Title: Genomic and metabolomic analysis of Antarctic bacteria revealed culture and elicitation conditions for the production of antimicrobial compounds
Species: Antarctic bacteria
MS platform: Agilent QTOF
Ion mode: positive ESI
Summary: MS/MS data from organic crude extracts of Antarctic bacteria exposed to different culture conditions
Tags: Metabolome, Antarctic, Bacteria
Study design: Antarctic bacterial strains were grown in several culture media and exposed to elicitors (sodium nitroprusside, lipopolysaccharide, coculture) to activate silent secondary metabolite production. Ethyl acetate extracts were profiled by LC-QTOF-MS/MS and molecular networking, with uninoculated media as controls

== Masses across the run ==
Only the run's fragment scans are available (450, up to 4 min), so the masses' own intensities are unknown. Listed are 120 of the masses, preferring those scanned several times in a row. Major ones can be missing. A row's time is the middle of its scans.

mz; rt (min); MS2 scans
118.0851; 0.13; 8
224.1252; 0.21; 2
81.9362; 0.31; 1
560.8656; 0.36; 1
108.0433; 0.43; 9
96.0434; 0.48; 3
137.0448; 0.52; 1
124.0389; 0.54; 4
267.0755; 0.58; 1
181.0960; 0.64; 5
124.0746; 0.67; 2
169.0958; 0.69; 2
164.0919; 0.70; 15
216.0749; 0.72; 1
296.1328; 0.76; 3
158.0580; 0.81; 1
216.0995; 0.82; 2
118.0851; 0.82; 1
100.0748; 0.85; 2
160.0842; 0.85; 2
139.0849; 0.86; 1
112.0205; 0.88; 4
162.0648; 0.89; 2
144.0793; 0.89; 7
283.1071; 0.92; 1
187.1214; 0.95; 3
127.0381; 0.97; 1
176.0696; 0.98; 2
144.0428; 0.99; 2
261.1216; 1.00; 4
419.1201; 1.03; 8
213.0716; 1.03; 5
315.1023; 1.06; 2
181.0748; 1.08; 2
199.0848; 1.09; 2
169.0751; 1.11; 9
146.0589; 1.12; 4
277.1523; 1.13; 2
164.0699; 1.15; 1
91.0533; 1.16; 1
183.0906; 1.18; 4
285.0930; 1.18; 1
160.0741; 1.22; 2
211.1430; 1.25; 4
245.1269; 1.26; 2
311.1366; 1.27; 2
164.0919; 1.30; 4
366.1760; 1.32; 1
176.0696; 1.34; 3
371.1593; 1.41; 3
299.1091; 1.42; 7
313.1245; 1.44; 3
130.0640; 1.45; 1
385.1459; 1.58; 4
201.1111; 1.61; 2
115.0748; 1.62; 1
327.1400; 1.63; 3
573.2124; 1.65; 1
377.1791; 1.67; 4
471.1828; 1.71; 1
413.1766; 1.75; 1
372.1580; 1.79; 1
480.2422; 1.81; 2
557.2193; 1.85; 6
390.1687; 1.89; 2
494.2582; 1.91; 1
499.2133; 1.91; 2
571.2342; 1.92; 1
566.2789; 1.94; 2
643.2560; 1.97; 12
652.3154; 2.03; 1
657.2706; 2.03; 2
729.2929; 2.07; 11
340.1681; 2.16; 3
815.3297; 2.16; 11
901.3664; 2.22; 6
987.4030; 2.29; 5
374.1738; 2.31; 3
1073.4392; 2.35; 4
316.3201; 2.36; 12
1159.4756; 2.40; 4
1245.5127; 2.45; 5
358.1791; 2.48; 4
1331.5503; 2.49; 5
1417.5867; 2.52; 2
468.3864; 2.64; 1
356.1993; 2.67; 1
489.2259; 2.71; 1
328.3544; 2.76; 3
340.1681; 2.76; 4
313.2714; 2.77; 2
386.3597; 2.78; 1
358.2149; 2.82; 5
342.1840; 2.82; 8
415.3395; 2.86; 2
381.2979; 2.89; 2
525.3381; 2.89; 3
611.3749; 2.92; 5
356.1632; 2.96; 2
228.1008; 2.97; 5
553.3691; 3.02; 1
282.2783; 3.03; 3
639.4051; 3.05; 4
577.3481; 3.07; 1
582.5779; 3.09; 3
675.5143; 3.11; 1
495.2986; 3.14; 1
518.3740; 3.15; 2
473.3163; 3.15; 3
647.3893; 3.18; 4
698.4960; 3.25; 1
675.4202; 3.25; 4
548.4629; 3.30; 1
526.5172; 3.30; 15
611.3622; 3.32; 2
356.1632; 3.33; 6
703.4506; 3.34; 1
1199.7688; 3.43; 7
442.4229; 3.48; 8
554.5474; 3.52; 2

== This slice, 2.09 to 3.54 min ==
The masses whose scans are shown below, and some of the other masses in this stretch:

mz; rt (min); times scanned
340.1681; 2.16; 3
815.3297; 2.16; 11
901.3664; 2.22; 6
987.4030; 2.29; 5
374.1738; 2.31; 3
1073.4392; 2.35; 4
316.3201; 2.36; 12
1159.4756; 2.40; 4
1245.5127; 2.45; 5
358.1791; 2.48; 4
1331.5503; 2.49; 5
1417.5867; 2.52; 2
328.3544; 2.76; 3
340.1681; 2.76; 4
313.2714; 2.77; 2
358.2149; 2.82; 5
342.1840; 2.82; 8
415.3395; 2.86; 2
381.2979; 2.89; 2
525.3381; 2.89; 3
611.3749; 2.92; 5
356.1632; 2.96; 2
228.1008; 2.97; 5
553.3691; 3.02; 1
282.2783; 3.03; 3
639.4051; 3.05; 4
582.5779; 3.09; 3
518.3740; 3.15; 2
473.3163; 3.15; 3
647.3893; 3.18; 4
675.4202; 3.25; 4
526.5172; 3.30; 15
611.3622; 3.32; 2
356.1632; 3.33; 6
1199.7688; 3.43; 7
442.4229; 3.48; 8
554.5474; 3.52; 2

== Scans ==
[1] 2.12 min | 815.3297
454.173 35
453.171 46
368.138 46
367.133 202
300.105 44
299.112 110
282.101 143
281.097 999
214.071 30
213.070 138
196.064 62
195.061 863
Likely CC(O)CC(=O)OC(C)CC(=O)OC(C)CC(=O)OC(C)CC(=O)OC(C)CC(=O)OC(C)CC(=O)OC(C)CC(=O)OC(C)CC(=O)OC(C)CC(=O)O (C36H56O19, [M+Na]+). Confidence 0.74.
Structure candidates for C36H56O19 [M+Na]+, most likely first: CC(O)CC(=O)OC(C)CC(=O)OC(C)CC(=O)OC(C)CC(=O)OC(C)CC(=O)OC(C)CC(=O)OC(C)CC(=O)OC(C)CC(=O)OC(C)CC(=O)O: 74%; something else: 26%
Fragment ions: 195.061 C8H12NaO4+; 213.070 C17H9+

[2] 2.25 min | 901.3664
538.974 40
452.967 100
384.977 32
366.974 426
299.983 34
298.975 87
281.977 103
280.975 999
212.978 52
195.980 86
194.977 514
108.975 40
Likely CC(O)CC(=O)OC(C)CC(=O)OC(C)CC(=O)OC(C)CC(=O)OC(C)CC(=O)OC(C)CC(=O)OC(C)CC(=O)OC(C)CC(=O)OC(C)CC(=O)OC(C)CC(=O)O (C40H62O21, [M+Na]+). Confidence 0.72. Likely class: Carboxylic acids and derivatives. A better scan would help confirm this.
Structure candidates for C40H62O21 [M+Na]+, most likely first: CC(O)CC(=O)OC(C)CC(=O)OC(C)CC(=O)OC(C)CC(=O)OC(C)CC(=O)OC(C)CC(=O)OC(C)CC(=O)OC(C)CC(=O)OC(C)CC(=O)OC(C)CC(=O)O: 72%; something else: 28%

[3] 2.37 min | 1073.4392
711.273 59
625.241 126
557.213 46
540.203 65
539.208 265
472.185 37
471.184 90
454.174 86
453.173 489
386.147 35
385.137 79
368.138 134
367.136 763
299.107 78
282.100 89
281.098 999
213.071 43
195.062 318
Likely formula C48H74O25 ([M+Na]+, ion C48H74NaO25+). Confidence 0.91. Likely class: Carboxylic acids and derivatives.
Structure candidates for C48H74O25 [M+Na]+, most likely first: CC(O)CC(=O)OC(C)CC(=O)OC(C)CC(=O)OC(C)CC(=O)OC(C)CC(=O)OC(C)CC(=O)OC(C)CC(=O)OC(C)CC(=O)OC(C)CC(=O)OC(C)CC(=O)OC(C)CC(=O)OC(C)CC(=O)O (in silico): 22%; something else: 78%
Fragment ions: 195.062 C8H12NaO4+; 385.137 C23H22NaO4+

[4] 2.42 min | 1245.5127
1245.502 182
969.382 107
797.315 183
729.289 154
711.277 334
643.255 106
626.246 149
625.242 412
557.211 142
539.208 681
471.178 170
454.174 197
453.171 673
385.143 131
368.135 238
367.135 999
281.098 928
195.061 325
Likely formula C56H86O29 ([M+Na]+, ion C56H86NaO29+). Confidence 0.91.
Structure candidates for C56H86O29 [M+Na]+, most likely first: CC(O)CC(=O)OC(C)CC(=O)OC(C)CC(=O)OC(C)CC(=O)OC(C)CC(=O)OC(C)CC(=O)OC(C)CC(=O)OC(C)CC(=O)OC(C)CC(=O)OC(C)CC(=O)OC(C)CC(=O)OC(C)CC(=O)OC(C)CC(=O)OC(C)CC(=O)O (in silico): 22%; something else: 78%
Fragment ions: 195.061 C8H12NaO4+; 1245.502 C56H86NaO29+ (precursor)

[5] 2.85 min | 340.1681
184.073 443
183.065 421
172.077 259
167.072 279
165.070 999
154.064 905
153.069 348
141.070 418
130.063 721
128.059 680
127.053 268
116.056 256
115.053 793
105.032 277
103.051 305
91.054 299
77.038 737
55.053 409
Candidate ion formulas, none certain: C16H26N3O3S+ 0.18. Fragments with one fitting formula: 141.070 C11H9+, 91.054 C7H7+, 55.053 C4H7+.

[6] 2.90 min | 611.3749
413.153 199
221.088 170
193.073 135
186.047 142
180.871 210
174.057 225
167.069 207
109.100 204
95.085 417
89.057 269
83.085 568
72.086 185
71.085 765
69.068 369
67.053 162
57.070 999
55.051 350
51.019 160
Fragments with one fitting formula: 83.085 C6H11+, 71.085 C5H11+, 57.070 C4H9+.

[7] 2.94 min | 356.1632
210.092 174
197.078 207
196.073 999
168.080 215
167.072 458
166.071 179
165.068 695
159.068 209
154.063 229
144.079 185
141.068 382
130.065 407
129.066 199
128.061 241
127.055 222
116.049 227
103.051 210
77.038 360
No confident match or formula.

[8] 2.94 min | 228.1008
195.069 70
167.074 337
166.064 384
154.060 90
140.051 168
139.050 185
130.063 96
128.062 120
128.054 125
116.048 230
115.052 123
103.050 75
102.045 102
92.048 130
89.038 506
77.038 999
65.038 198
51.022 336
Ion formula probably C14H14NO2+. Confidence 0.73.
Fragment ions: 51.022 C4H3+ loss of C10H11NO2; 65.038 C5H5+ loss of C9H9NO2; 77.038 C6H5+ loss of C8H9NO2; 89.038 C7H5+ loss of C7H9NO2; 92.048 C6H6N+ loss of C8H8O2; 116.048 C8H6N+ loss of C6H8O2; 130.063 C9H8N+ loss of C5H6O2; 166.064 C12H8N+ loss of C2H6O2

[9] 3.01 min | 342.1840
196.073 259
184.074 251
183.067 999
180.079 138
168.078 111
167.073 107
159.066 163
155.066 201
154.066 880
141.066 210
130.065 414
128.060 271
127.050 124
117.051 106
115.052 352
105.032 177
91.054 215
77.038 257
Fragments with one fitting formula: 130.065 C9H8N+, 91.054 C7H7+.

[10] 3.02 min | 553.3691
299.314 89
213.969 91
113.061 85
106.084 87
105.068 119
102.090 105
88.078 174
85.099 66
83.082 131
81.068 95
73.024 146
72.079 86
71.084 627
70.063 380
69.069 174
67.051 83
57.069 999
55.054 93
Fragments with one fitting formula: 71.084 C5H11+, 69.069 C5H9+, 57.069 C4H9+, 55.054 C4H7+.

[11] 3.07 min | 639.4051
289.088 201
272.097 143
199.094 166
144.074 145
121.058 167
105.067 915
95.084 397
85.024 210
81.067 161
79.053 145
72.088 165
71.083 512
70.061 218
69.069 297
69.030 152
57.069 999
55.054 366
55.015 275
Fragments with one fitting formula: 69.069 C5H9+, 57.069 C4H9+, 55.054 C4H7+.

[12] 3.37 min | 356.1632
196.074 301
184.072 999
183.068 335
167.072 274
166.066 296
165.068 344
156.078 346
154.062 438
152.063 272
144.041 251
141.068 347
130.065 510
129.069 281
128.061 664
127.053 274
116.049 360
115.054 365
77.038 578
Candidate ion formulas, none certain: C16H26N3O4S+ 0.09. Fragments with one fitting formula: 116.049 C8H6N+.

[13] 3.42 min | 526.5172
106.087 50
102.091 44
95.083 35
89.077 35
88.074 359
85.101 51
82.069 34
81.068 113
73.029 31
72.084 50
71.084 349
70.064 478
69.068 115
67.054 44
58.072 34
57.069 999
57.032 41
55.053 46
The ion is C33H68NO3+. Confidence 0.96.
Fragment ions: 55.053 C4H7+; 57.032 C3H5O+; 57.069 C4H9+; 67.054 C5H7+; 69.068 C5H9+; 71.084 C5H11+; 85.101 C6H13+

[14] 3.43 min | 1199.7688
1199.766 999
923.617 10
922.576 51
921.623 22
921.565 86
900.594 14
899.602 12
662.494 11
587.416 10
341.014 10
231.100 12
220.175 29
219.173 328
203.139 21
C73H108O12, seen as [M+Na]+; assigned to Antioxidant 1010, CC(C)(C)c1cc(CCC(=O)OCC(COC(=O)CCc2cc(C(C)(C)C)c(O)c(C(C)(C)C)c2)(COC(=O)CCc2cc(C(C)(C)C)c(O)c(C(C)(C)C)c2)COC(=O)CCc2cc(C(C)(C)C)c(O)c(C(C)(C)C)c2)cc(C(C)(C)C)c1O. Confidence 0.91. Likely class: Carboxylic acids and derivatives.
Structure candidates for C73H108O12 [M+Na]+, most likely first: Antioxidant 1010, CC(C)(C)c1cc(CCC(=O)OCC(COC(=O)CCc2cc(C(C)(C)C)c(O)c(C(C)(C)C)c2)(COC(=O)CCc2cc(C(C)(C)C)c(O)c(C(C)(C)C)c2)COC(=O)CCc2cc(C(C)(C)C)c(O)c(C(C)(C)C)c2)cc(C(C)(C)C)c1O: 91%; something else: 9%
Fragment ions: 203.139 C12H20NaO+; 1199.766 C73H108NaO12+ (precursor)

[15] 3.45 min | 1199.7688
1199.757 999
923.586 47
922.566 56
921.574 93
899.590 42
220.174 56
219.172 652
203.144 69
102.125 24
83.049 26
C73H108O12, seen as [M+Na]+; assigned to Antioxidant 1010, CC(C)(C)c1cc(CCC(=O)OCC(COC(=O)CCc2cc(C(C)(C)C)c(O)c(C(C)(C)C)c2)(COC(=O)CCc2cc(C(C)(C)C)c(O)c(C(C)(C)C)c2)COC(=O)CCc2cc(C(C)(C)C)c(O)c(C(C)(C)C)c2)cc(C(C)(C)C)c1O. Confidence 0.92.
Structure candidates for C73H108O12 [M+Na]+, most likely first: Antioxidant 1010, CC(C)(C)c1cc(CCC(=O)OCC(COC(=O)CCc2cc(C(C)(C)C)c(O)c(C(C)(C)C)c2)(COC(=O)CCc2cc(C(C)(C)C)c(O)c(C(C)(C)C)c2)COC(=O)CCc2cc(C(C)(C)C)c(O)c(C(C)(C)C)c2)cc(C(C)(C)C)c1O: 92%; something else: 8%
Fragment ions: 203.144 C14H19O+; 1199.757 C73H108NaO12+ (precursor)

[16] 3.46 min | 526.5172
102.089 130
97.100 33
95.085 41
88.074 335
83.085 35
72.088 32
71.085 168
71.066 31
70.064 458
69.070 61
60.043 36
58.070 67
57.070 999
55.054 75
The ion is C33H68NO3+. Confidence 0.96.
Fragment ions: 55.054 C4H7+; 57.070 C4H9+; 69.070 C5H9+; 71.085 C5H11+; 95.085 C7H11+

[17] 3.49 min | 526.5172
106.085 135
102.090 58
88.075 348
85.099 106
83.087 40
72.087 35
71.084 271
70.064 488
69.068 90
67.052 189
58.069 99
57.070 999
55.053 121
The ion is C33H68NO3+. Confidence 0.96.
Fragment ions: 55.053 C4H7+; 57.070 C4H9+; 67.052 C5H7+; 69.068 C5H9+; 71.084 C5H11+; 83.087 C6H11+

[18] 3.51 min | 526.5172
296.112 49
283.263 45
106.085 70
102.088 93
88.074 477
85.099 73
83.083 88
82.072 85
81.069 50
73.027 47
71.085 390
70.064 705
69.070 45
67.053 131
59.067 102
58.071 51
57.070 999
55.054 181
The ion is C33H68NO3+. Confidence 0.96.
Fragment ions: 55.054 C4H7+; 57.070 C4H9+; 67.053 C5H7+; 69.070 C5H9+; 71.085 C5H11+; 73.027 C3H5O2+; 81.069 C6H9+; 283.263 C18H35O2+

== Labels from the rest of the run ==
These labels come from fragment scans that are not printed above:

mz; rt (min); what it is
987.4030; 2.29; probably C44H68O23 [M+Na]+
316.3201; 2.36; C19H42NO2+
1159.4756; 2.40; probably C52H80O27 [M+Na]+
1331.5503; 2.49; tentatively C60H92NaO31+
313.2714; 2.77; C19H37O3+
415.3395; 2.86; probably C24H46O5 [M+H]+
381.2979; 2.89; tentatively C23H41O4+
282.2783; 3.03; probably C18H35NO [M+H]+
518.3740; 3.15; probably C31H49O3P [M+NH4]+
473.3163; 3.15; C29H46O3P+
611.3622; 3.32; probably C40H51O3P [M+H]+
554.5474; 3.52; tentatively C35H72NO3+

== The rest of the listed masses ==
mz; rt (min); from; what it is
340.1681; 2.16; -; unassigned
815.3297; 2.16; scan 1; likely CC(O)CC(=O)OC(C)CC(=O)OC(C)CC(=O)OC(C)CC(=O)OC(C)CC(=O)OC(C)CC(=O)OC(C)CC(=O)OC(C)CC(=O)OC(C)CC(=O)O, C36H56O19 [M+Na]+, usually a lab contaminant
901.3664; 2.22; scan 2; likely CC(O)CC(=O)OC(C)CC(=O)OC(C)CC(=O)OC(C)CC(=O)OC(C)CC(=O)OC(C)CC(=O)OC(C)CC(=O)OC(C)CC(=O)OC(C)CC(=O)OC(C)CC(=O)O, C40H62O21 [M+Na]+
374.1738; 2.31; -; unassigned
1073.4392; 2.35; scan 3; probably C48H74O25 [M+Na]+
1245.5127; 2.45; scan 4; probably C56H86O29 [M+Na]+
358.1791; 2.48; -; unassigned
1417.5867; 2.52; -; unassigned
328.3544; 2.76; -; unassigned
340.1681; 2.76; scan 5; unassigned
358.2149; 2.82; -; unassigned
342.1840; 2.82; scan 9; unassigned
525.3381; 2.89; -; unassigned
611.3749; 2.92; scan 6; unassigned
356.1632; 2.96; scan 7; unassigned
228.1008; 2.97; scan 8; tentatively C14H14NO2+
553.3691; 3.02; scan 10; unassigned
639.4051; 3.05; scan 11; unassigned
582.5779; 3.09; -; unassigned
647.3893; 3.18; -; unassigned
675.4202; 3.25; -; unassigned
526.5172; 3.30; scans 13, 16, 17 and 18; C33H68NO3+
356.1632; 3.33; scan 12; unassigned
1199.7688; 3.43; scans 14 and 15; Antioxidant 1010, C73H108O12 [M+Na]+, usually a lab contaminant
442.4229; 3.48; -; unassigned